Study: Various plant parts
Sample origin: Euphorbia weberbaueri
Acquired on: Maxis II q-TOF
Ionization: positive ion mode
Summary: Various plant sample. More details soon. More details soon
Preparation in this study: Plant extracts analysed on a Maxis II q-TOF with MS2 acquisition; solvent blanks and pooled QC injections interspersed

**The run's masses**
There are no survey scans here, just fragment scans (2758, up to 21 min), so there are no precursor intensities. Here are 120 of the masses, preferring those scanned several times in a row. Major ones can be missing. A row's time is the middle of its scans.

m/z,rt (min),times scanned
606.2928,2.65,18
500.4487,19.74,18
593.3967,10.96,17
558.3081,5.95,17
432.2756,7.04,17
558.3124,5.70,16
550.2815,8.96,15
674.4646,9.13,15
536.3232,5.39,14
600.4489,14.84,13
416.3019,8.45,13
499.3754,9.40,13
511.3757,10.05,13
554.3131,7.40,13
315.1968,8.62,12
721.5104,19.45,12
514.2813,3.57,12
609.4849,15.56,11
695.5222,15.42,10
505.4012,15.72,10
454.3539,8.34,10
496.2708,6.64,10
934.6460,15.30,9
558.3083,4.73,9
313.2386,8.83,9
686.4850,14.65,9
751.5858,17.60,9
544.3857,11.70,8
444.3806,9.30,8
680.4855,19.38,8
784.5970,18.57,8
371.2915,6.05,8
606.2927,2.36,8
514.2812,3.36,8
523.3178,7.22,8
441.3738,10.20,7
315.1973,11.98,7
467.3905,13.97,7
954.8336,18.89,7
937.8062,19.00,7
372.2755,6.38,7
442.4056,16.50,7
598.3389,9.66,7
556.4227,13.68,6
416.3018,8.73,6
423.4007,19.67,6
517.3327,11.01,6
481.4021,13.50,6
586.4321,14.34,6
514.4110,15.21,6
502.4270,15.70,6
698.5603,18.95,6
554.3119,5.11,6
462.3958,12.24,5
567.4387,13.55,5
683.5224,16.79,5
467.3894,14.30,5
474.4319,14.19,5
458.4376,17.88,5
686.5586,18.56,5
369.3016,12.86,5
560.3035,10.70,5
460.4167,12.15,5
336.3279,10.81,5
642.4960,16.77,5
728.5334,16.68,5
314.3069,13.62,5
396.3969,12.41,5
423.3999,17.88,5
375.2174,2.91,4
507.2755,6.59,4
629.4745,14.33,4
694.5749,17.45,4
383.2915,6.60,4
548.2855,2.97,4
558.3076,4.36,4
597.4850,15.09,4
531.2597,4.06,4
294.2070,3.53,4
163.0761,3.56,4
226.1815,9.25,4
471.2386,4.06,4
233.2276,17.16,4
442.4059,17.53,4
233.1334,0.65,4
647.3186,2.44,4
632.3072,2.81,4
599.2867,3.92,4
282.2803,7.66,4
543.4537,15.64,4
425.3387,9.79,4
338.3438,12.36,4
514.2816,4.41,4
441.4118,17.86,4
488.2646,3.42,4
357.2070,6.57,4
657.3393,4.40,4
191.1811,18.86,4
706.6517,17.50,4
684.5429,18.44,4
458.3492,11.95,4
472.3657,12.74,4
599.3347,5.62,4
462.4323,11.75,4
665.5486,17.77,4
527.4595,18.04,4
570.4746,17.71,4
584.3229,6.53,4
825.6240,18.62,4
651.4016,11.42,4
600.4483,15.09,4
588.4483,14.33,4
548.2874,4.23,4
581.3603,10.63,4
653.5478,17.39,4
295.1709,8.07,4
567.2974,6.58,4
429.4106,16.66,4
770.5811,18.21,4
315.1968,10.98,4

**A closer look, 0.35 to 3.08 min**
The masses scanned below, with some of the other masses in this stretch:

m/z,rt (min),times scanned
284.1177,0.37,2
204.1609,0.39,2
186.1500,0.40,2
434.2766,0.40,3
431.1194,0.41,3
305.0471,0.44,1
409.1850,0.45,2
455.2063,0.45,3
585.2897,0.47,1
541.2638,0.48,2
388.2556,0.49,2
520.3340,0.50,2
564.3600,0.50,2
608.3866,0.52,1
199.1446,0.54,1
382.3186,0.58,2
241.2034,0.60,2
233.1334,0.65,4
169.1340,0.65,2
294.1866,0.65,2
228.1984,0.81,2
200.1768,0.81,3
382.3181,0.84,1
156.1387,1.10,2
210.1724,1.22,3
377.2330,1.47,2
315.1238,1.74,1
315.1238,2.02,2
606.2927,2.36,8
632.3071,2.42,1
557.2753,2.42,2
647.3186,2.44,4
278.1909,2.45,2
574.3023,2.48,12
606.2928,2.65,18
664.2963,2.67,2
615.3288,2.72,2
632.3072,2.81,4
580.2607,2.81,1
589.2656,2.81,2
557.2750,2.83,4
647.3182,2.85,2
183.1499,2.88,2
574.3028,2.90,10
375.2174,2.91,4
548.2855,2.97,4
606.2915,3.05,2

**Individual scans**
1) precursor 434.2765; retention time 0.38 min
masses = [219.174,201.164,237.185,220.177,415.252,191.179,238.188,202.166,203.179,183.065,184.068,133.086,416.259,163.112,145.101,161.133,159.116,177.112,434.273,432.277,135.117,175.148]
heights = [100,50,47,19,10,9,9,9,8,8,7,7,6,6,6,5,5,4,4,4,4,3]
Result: Ion C21H40NO8+, likely [M+NH4]+ of C21H36O8; structure open. (p = 0.97).
Fragment ions: 133.086 C6H13O3+; 145.101 C11H13+; 159.116 C12H15+; 161.133 C12H17+; 163.112 C11H15O+; 177.112 C8H17O4+; 183.065 C9H11O4+; 191.179 C14H23+; 201.164 C15H21+; 203.179 C15H23+; 219.174 C15H23O+; 237.185 C15H25O2+ (C6H15NO6 lost); 416.259 C21H38NO7+ (H2O lost); 434.273 C21H40NO8+ precursor

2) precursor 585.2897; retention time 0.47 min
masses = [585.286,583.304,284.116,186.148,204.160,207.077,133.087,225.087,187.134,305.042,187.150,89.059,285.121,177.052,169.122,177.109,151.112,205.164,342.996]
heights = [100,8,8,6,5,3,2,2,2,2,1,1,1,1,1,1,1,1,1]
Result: Ion formula C24H50KO13+; adduct and structure open. This ion alone may not settle the call.

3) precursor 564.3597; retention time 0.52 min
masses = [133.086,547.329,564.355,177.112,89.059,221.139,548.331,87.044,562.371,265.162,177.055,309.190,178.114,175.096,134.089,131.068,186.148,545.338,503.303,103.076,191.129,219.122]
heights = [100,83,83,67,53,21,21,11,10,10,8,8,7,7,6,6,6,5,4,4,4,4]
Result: Ion formula C24H54NO13+; adduct and structure open. (p = 1.00).
Fragment ions: 87.044 C4H7O2+; 89.059 C4H9O2+; 103.076 C5H11O2+; 131.068 C6H11O3+; 133.086 C6H13O3+; 175.096 C8H15O4+; 177.055 C10H9O3+; 177.112 C8H17O4+; 186.148 C10H20NO2+; 191.129 C9H19O4+; 219.122 C10H19O5+; 221.139 C10H21O5+; 265.162 C12H25O6+; 309.190 C14H29O7+; 503.303 C22H47O12+ (C2H7NO lost); 547.329 C24H51O13+ (NH3 lost); 564.355 C24H54NO13+ precursor

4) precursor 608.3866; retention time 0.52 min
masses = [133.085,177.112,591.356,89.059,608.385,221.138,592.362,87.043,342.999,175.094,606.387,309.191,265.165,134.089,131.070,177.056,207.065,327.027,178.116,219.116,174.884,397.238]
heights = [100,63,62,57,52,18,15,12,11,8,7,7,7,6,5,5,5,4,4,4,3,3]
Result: C26H54O14, [M+NH4]+: HO-PEG13-OH or an isomer (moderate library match). OCCOCCOCCOCCOCCOCCOCCOCCOCCOCCOCCOCCOCCO.
Fragment ions: 87.043 C4H7O2+; 89.059 C4H9O2+; 133.085 C6H13O3+; 177.112 C8H17O4+; 219.116 C17H15+; 221.138 C10H21O5+; 265.165 C12H25O6+; 309.191 C14H29O7+; 608.385 C26H58NO14+ precursor

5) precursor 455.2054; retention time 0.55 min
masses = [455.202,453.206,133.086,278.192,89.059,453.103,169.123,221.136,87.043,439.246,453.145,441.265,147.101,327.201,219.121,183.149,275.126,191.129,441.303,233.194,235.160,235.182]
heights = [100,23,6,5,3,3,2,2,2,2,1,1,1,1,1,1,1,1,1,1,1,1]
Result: Comes out with scan 1, and the two masses fit one molecule, C21H36O8, as [M+NH4]+ there and [M+K]+ here. Without that clue: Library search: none. No formula scored well. Low-mass fragments fit 89.059 C4H9O2+, 87.043 C4H7O2+.

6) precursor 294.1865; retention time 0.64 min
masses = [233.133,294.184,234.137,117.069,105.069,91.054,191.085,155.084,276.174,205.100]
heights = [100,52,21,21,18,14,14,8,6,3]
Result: Ion formula C20H24NO+; adduct and structure open. (p = 1.00).
Fragment ions: 91.054 C7H7+; 105.069 C8H9+ (C12H15NO lost); 117.069 C9H9+ (C11H15NO lost); 155.084 C12H11+ (C8H13NO lost); 191.085 C15H11+ (C5H13NO lost); 233.133 C18H17+ (C2H7NO lost); 276.174 C20H22N+ (H2O lost); 294.184 C20H24NO+ precursor

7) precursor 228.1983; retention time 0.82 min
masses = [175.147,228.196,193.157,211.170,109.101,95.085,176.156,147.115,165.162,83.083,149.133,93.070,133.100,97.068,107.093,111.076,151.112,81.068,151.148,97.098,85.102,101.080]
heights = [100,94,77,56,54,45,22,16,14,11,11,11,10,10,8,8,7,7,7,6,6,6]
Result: Ion formula C13H26NO2+; adduct and structure open. (p = 0.92).
Fragment ions: 85.102 C6H13+ (C7H13NO2 lost); 93.070 C7H9+; 95.085 C7H11+ (C6H15NO2 lost); 109.101 C8H13+ (C5H13NO2 lost); 133.100 C10H13+; 147.115 C11H15+; 149.133 C11H17+; 151.112 C10H15O+; 151.148 C11H19+ (C2H7NO2 lost); 165.162 C12H21+ (CH5NO2 lost); 175.147 C13H19+ (2 H2O + NH3 lost); 193.157 C13H21O+ (H2O + NH3 lost); 211.170 C13H23O2+ (NH3 lost); 228.196 C13H26NO2+ precursor

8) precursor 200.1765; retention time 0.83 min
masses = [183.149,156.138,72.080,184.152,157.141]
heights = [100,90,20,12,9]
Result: Ion formula C10H22N3O+; adduct and structure open. (p = 1.00).
Ranked candidates for C10H18N2O [M+NH4]+: N-(1-cyano-2-methylpropyl)-2,2-dimethylpropanamide, CC(C)C(C#N)NC(=O)C(C)(C)C 0.16; N-(2-cyanobutan-2-yl)-2,2-dimethylpropanamide, CCC(C)(C#N)NC(=O)C(C)(C)C 0.10; N-(1-cyanobutyl)-2,2-dimethylpropanamide, CCCC(C#N)NC(=O)C(C)(C)C 0.06; N-(1-cyano-2-methylpropyl)-3-methylbutanamide, CC(C)CC(=O)NC(C#N)C(C)C 0.05; none of these 0.63
Fragment ions: 72.080 C4H10N+ (C6H12N2O lost); 156.138 C9H18NO+ (CH4N2 lost); 183.149 C10H19N2O+ (NH3 lost)

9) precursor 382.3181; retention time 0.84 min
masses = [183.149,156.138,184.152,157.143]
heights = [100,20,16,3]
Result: Ion formula probably C20H40N5O2+. This ion alone may not settle the call. (p = 0.53).
Fragment ions: 156.138 C9H18NO+; 183.149 C10H19N2O+ (C10H21N3O lost)

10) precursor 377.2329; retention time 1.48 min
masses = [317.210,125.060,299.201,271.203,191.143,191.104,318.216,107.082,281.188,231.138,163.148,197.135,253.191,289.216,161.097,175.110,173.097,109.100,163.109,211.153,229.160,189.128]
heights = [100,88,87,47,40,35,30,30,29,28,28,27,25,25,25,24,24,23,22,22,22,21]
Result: Ion C22H33O5+, likely [M+H]+ of C22H32O5; structure open. (p = 0.84).
Fragment ions: 109.100 C8H13+; 125.060 C7H9O2+; 161.097 C11H13O+; 163.109 C11H15O+; 163.148 C12H19+; 173.097 C12H13O+; 175.110 C12H15O+; 189.128 C13H17O+ (C9H16O4 lost); 191.143 C13H19O+ (C9H14O4 lost); 229.160 C16H21O+ (C6H12O4 lost); 231.138 C15H19O2+ (C7H14O3 lost); 271.203 C19H27O+ (C3H6O4 lost); 281.188 C20H25O+; 289.216 C19H29O2+ (C3H4O3 lost); 299.201 C20H27O2+ (C2H6O3 lost); 317.210 C20H29O3+ (C2H4O2 lost)

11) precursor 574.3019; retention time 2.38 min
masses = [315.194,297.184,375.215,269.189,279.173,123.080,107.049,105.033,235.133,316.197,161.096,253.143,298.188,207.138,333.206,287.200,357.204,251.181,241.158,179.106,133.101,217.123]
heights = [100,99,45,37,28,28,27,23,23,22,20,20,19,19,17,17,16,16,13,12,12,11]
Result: Ion C31H44NO9+, likely [M+NH4]+ of C31H40O9; structure open. (p = 0.98).
Fragment ions: 105.033 C7H5O+; 107.049 C7H7O+; 123.080 C8H11O+; 133.101 C10H13+; 161.096 C11H13O+; 179.106 C11H15O2+; 207.138 C13H19O2+; 217.123 C14H17O2+; 235.133 C14H19O3+; 241.158 C17H21O+; 251.181 C19H23+; 253.143 C14H21O4+; 269.189 C19H25O+; 279.173 C20H23O+; 287.200 C19H27O2+; 297.184 C20H25O2+; 315.194 C20H27O3+; 333.206 C20H29O4+; 357.204 C22H29O4+; 375.215 C22H31O5+ (C9H13NO4 lost)

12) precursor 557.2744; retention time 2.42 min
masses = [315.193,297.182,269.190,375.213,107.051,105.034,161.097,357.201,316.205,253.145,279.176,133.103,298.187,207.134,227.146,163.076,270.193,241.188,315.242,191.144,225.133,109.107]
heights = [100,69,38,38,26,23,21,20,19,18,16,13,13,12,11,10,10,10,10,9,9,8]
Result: Ion formula C31H41O9+; adduct and structure open. This ion alone may not settle the call. (p = 0.97).
Fragment ions: 105.034 C7H5O+; 133.103 C10H13+; 161.097 C11H13O+; 163.076 C10H11O2+; 191.144 C13H19O+; 225.133 C9H21O6+; 253.145 C14H21O4+; 269.190 C19H25O+; 279.176 C20H23O+; 297.182 C20H25O2+; 315.193 C20H27O3+

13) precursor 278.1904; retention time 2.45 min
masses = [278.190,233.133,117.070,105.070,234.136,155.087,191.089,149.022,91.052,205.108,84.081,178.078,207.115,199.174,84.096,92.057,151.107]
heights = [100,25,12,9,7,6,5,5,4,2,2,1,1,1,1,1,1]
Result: Ion formula probably C20H24N+. A better scan would help confirm this. (p = 0.78).
Fragment ions: 84.081 C5H10N+ (C15H14 lost); 105.070 C8H9+ (C12H15N lost); 117.070 C9H9+ (C11H15N lost); 155.087 C12H11+ (C8H13N lost); 207.115 C16H15+ (C4H9N lost); 233.133 C18H17+ (C2H7N lost); 278.190 C20H24N+ precursor

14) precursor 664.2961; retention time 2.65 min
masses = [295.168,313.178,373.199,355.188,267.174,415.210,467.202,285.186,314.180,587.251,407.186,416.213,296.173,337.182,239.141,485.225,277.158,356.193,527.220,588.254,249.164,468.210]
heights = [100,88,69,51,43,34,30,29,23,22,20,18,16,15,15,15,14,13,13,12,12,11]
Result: Ion C33H46NO13+, likely [M+NH4]+ of C33H42O13; structure open. (p = 0.97).
Fragment ions: 239.141 C17H19O+; 249.164 C19H21+; 267.174 C19H23O+; 277.158 C20H21O+; 285.186 C19H25O2+; 295.168 C20H23O2+; 313.178 C20H25O3+; 355.188 C22H27O4+; 373.199 C22H29O5+; 415.210 C24H31O6+; 416.213 C16H34NO11+; 467.202 C27H31O7+ (C6H15NO6 lost); 468.210 C19H34NO12+ (C14H12O lost); 485.225 C20H37O13+ (C13H9N lost); 587.251 C31H39O11+ (C2H7NO2 lost)

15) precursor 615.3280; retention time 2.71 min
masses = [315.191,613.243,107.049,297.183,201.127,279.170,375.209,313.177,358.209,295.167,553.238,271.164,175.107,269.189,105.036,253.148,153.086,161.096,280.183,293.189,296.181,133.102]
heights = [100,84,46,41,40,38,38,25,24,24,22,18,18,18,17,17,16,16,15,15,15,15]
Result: Ion formula C33H47N2O9+; adduct and structure open. This ion alone may not settle the call. (p = 0.94).
Fragment ions: 107.049 C7H7O+; 133.102 C10H13+; 153.086 C4H13N2O4+; 161.096 C11H13O+; 175.107 C7H15N2O3+; 201.127 C14H17O+; 269.189 C19H25O+; 271.164 C13H23N2O4+; 279.170 C15H23N2O3+; 293.189 C21H25O+; 358.209 C14H32NO9+

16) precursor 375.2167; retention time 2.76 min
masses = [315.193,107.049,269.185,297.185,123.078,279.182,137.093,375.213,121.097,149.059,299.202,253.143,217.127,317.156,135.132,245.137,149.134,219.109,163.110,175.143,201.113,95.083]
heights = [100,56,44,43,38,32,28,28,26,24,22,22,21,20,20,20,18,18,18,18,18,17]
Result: Ion formula probably C22H31O5+. (p = 0.79).
Fragment ions: 107.049 C7H7O+; 123.078 C8H11O+; 149.059 C9H9O2+; 149.134 C11H17+; 163.110 C11H15O+; 201.113 C10H17O4+ (C12H14O lost); 245.137 C12H21O5+ (C10H10 lost); 253.143 C14H21O4+ (C8H10O lost); 297.185 C20H25O2+ (C2H6O3 lost); 299.202 C20H27O2+ (C2H4O3 lost); 315.193 C20H27O3+ (C2H4O2 lost); 375.213 C22H31O5+ precursor

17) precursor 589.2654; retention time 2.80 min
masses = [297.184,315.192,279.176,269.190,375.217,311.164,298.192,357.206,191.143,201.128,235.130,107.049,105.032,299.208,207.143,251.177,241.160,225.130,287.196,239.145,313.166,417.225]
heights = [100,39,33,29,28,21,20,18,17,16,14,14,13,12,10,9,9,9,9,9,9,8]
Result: Ion formula probably C31H41O11+. (p = 0.67).
Fragment ions: 105.032 C7H5O+; 107.049 C7H7O+; 191.143 C13H19O+; 201.128 C14H17O+; 225.130 C16H17O+; 235.130 C14H19O3+; 239.145 C17H19O+; 241.160 C17H21O+; 251.177 C19H23+; 269.190 C19H25O+; 279.176 C20H23O+; 297.184 C20H25O2+; 311.164 C20H23O3+; 313.166 C16H25O6+; 315.192 C20H27O3+; 357.206 C22H29O4+; 375.217 C22H31O5+; 417.225 C24H33O6+ (C7H8O5 lost)

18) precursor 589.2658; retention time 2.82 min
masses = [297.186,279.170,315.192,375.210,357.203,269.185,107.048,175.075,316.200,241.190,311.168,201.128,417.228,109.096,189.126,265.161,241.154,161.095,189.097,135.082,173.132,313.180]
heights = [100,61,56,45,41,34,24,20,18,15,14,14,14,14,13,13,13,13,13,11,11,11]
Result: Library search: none. No formula scored well. Mass differences fit C12H20O10 to 265.161.

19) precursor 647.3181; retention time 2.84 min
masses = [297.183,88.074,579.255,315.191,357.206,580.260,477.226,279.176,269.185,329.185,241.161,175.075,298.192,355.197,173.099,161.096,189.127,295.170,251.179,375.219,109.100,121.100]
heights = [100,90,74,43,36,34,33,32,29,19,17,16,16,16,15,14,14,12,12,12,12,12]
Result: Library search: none. No formula scored well. Mass differences fit C5H8 to 579.255. Low-mass fragments fit 88.074 C4H10NO+.

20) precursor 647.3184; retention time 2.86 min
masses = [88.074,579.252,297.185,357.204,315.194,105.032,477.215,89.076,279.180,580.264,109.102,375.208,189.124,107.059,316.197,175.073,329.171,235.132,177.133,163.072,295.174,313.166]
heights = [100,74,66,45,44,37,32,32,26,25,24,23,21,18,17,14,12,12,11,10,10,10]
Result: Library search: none. No formula scored well. Mass differences fit C5H8 to 579.252. Low-mass fragments fit 109.102 C8H13+, 88.074 C4H10NO+.

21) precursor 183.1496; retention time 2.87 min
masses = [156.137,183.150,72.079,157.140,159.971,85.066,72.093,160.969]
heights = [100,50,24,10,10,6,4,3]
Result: Ion formula probably C10H19N2O+. A better scan would help confirm this. (p = 0.89).
Fragment ions: 72.079 C4H10N+ (C6H9NO lost); 85.066 C5H9O+ (C5H10N2 lost); 156.137 C9H18NO+ (HCN lost); 183.150 C10H19N2O+ precursor

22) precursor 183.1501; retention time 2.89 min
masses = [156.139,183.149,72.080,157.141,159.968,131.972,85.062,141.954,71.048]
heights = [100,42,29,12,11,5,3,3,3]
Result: Ion C10H19N2O+, likely [M+H]+ of C10H18N2O; structure open. A better scan would help confirm this. (p = 0.92).
Ranked candidates: N-(1-cyano-2-methylpropyl)-3-methylbutanamide, CC(C)CC(=O)NC(C#N)C(C)C as [M+H]+ 0.07; Valrocemide, CCCC(CCC)C(=O)NCC(N)=O as [M+H-H2O]+ 0.04; N-(1-cyano-2-methylpropyl)-2,2-dimethylpropanamide, CC(C)C(C#N)NC(=O)C(C)(C)C as [M+H]+ 0.03; none of these 0.86
Fragment ions: 72.080 C4H10N+ (C6H9NO lost); 156.139 C9H18NO+ (HCN lost); 183.149 C10H19N2O+ precursor

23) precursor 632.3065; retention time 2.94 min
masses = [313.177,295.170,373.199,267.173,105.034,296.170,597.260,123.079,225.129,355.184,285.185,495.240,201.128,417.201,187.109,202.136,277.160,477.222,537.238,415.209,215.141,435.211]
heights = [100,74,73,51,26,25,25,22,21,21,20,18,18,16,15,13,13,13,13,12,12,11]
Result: Ion formula C33H46NO11+; adduct and structure open. (p = 1.00).
Fragment ions: 105.034 C7H5O+; 123.079 C8H11O+; 201.128 C14H17O+; 215.141 C15H19O+; 225.129 C16H17O+; 267.173 C19H23O+; 277.160 C20H21O+; 285.185 C19H25O2+; 295.170 C20H23O2+; 296.170 C12H26NO7+; 313.177 C20H25O3+; 373.199 C22H29O5+; 415.209 C24H31O6+; 495.240 C29H35O7+ (C4H11NO4 lost); 537.238 C27H37O11+ (C6H9N lost)

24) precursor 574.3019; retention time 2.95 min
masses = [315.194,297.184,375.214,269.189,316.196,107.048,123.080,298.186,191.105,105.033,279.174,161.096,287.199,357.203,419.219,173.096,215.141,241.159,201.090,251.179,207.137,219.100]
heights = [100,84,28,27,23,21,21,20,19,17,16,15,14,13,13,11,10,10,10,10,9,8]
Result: Ion C31H44NO9+, likely [M+NH4]+ of C31H40O9; structure open. (p = 0.99).
Ranked candidates for C31H40O9 [M+NH4]+: CC(=O)OC1CC(O)C(C)=CC2C(OC(=O)c3ccccc3)C(C)CC2(OC(C)=O)C(=O)C(C)=CC(O)C1(C)C 0.24; none of these 0.76
Fragment ions: 105.033 C7H5O+; 107.048 C7H7O+; 123.080 C8H11O+; 161.096 C11H13O+; 173.096 C12H13O+; 191.105 C12H15O2+; 201.090 C13H13O2+; 207.137 C13H19O2+; 215.141 C15H19O+; 219.100 C13H15O3+; 241.159 C17H21O+; 251.179 C19H23+; 269.189 C19H25O+; 279.174 C20H23O+; 287.199 C19H27O2+; 297.184 C20H25O2+; 315.194 C20H27O3+; 357.203 C22H29O4+; 375.214 C22H31O5+ (C9H13NO4 lost)

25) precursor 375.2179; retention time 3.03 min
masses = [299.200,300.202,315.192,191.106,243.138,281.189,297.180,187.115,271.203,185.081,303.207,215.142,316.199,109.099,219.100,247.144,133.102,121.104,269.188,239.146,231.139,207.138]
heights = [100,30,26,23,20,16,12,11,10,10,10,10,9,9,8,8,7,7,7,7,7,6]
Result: Ion C22H31O5+, likely [M+H]+ of C22H30O5; structure open. (p = 0.89).
Fragment ions: 109.099 C8H13+; 133.102 C10H13+; 185.081 C9H13O4+ (C13H18O lost); 191.106 C12H15O2+ (C10H16O3 lost); 207.138 C13H19O2+ (C9H12O3 lost); 215.142 C15H19O+ (C7H12O4 lost); 219.100 C13H15O3+ (C9H16O2 lost); 231.139 C15H19O2+ (C7H12O3 lost); 243.138 C16H19O2+ (C6H12O3 lost); 269.188 C19H25O+ (C3H6O4 lost); 271.203 C19H27O+ (C3H4O4 lost); 281.189 C20H25O+ (C2H6O4 lost); 299.200 C20H27O2+ (C2H4O3 lost); 315.192 C20H27O3+ (C2H4O2 lost)

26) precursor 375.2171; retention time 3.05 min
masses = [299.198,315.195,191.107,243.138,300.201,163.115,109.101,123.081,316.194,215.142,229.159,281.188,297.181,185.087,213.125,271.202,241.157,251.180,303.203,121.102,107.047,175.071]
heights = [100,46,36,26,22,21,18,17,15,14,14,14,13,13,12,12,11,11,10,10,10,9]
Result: Ion C22H31O5+, likely [M+H]+ of C22H30O5; structure open. (p = 0.88).
Fragment ions: 107.047 C7H7O+; 109.101 C8H13+; 121.102 C9H13+; 123.081 C8H11O+; 191.107 C12H15O2+ (C10H16O3 lost); 213.125 C15H17O+ (C7H14O4 lost); 215.142 C15H19O+ (C7H12O4 lost); 229.159 C16H21O+ (C6H10O4 lost); 241.157 C17H21O+ (C5H10O4 lost); 243.138 C16H19O2+ (C6H12O3 lost); 251.180 C19H23+ (C3H8O5 lost); 271.202 C19H27O+ (C3H4O4 lost); 281.188 C20H25O+ (C2H6O4 lost); 297.181 C20H25O2+ (C2H6O3 lost); 299.198 C20H27O2+ (C2H4O3 lost); 315.195 C20H27O3+ (C2H4O2 lost)

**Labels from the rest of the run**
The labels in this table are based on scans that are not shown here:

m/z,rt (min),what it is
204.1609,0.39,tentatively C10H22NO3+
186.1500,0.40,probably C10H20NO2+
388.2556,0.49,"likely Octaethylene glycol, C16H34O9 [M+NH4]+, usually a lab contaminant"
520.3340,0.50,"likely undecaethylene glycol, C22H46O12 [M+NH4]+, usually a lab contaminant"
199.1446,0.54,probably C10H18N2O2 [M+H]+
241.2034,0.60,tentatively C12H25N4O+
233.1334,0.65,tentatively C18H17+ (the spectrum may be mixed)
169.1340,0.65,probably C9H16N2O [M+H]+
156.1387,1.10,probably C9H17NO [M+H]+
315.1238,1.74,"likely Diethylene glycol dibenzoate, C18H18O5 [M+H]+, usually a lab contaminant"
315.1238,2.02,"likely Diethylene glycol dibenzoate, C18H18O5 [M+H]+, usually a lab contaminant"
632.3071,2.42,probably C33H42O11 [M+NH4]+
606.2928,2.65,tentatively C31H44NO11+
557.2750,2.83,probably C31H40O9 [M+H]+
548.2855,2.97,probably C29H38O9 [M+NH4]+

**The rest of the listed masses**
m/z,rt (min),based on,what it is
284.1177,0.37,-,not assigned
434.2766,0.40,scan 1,probably C21H36O8 [M+NH4]+
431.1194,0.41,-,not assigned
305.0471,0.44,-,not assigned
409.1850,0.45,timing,"probably [M+K]+ of the molecule that gives 388.2556 (likely Octaethylene glycol), usually a lab contaminant"
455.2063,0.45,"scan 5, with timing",probably [M+K]+ of the molecule that gives 434.2766 (C21H36O8)
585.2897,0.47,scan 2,probably C24H50KO13+
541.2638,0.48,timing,"probably [M+K]+ of the molecule that gives 520.3340 (likely undecaethylene glycol), usually a lab contaminant"
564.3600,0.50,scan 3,C24H54NO13+
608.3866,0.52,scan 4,"tentatively HO-PEG13-OH or an isomer, C26H54O14 [M+NH4]+, usually a lab contaminant"
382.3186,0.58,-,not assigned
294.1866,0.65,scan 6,C20H24NO+
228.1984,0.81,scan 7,C13H26NO2+
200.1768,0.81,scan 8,C10H22N3O+
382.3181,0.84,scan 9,tentatively C20H40N5O2+
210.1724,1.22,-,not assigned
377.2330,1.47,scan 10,probably C22H32O5 [M+H]+
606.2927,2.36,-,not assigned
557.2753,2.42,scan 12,probably C31H41O9+
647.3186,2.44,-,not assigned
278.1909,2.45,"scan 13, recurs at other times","tentatively C20H24N+ (perhaps background, or a peak's tail)"
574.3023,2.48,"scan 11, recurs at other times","probably C31H40O9 [M+NH4]+ (perhaps background, or a peak's tail)"
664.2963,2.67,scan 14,probably C33H42O13 [M+NH4]+
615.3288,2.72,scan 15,probably C33H47N2O9+
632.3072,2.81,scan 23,C33H46NO11+
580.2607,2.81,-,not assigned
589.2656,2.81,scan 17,tentatively C31H41O11+
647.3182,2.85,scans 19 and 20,not assigned
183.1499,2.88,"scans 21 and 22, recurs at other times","probably C10H18N2O [M+H]+ (perhaps background, or a peak's tail)"
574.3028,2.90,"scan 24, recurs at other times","probably C31H40O9 [M+NH4]+ (perhaps background, or a peak's tail)"
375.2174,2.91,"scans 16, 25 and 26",probably C22H30O5 [M+H]+
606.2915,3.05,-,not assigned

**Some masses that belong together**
- At 0.40 min, 2 masses probably come from one molecule, C21H36O8: 434.2766 [M+NH4]+ and 455.2063 [M+K]+.
- At 0.49 min, 2 masses probably come from one molecule, likely Octaethylene glycol (C16H34O9), usually a lab contaminant: 388.2556 [M+NH4]+ and 409.1850 [M+K]+.
- At 0.50 min, 2 masses probably come from one molecule, likely undecaethylene glycol (C22H46O12), usually a lab contaminant: 520.3340 [M+NH4]+ and 541.2638 [M+K]+.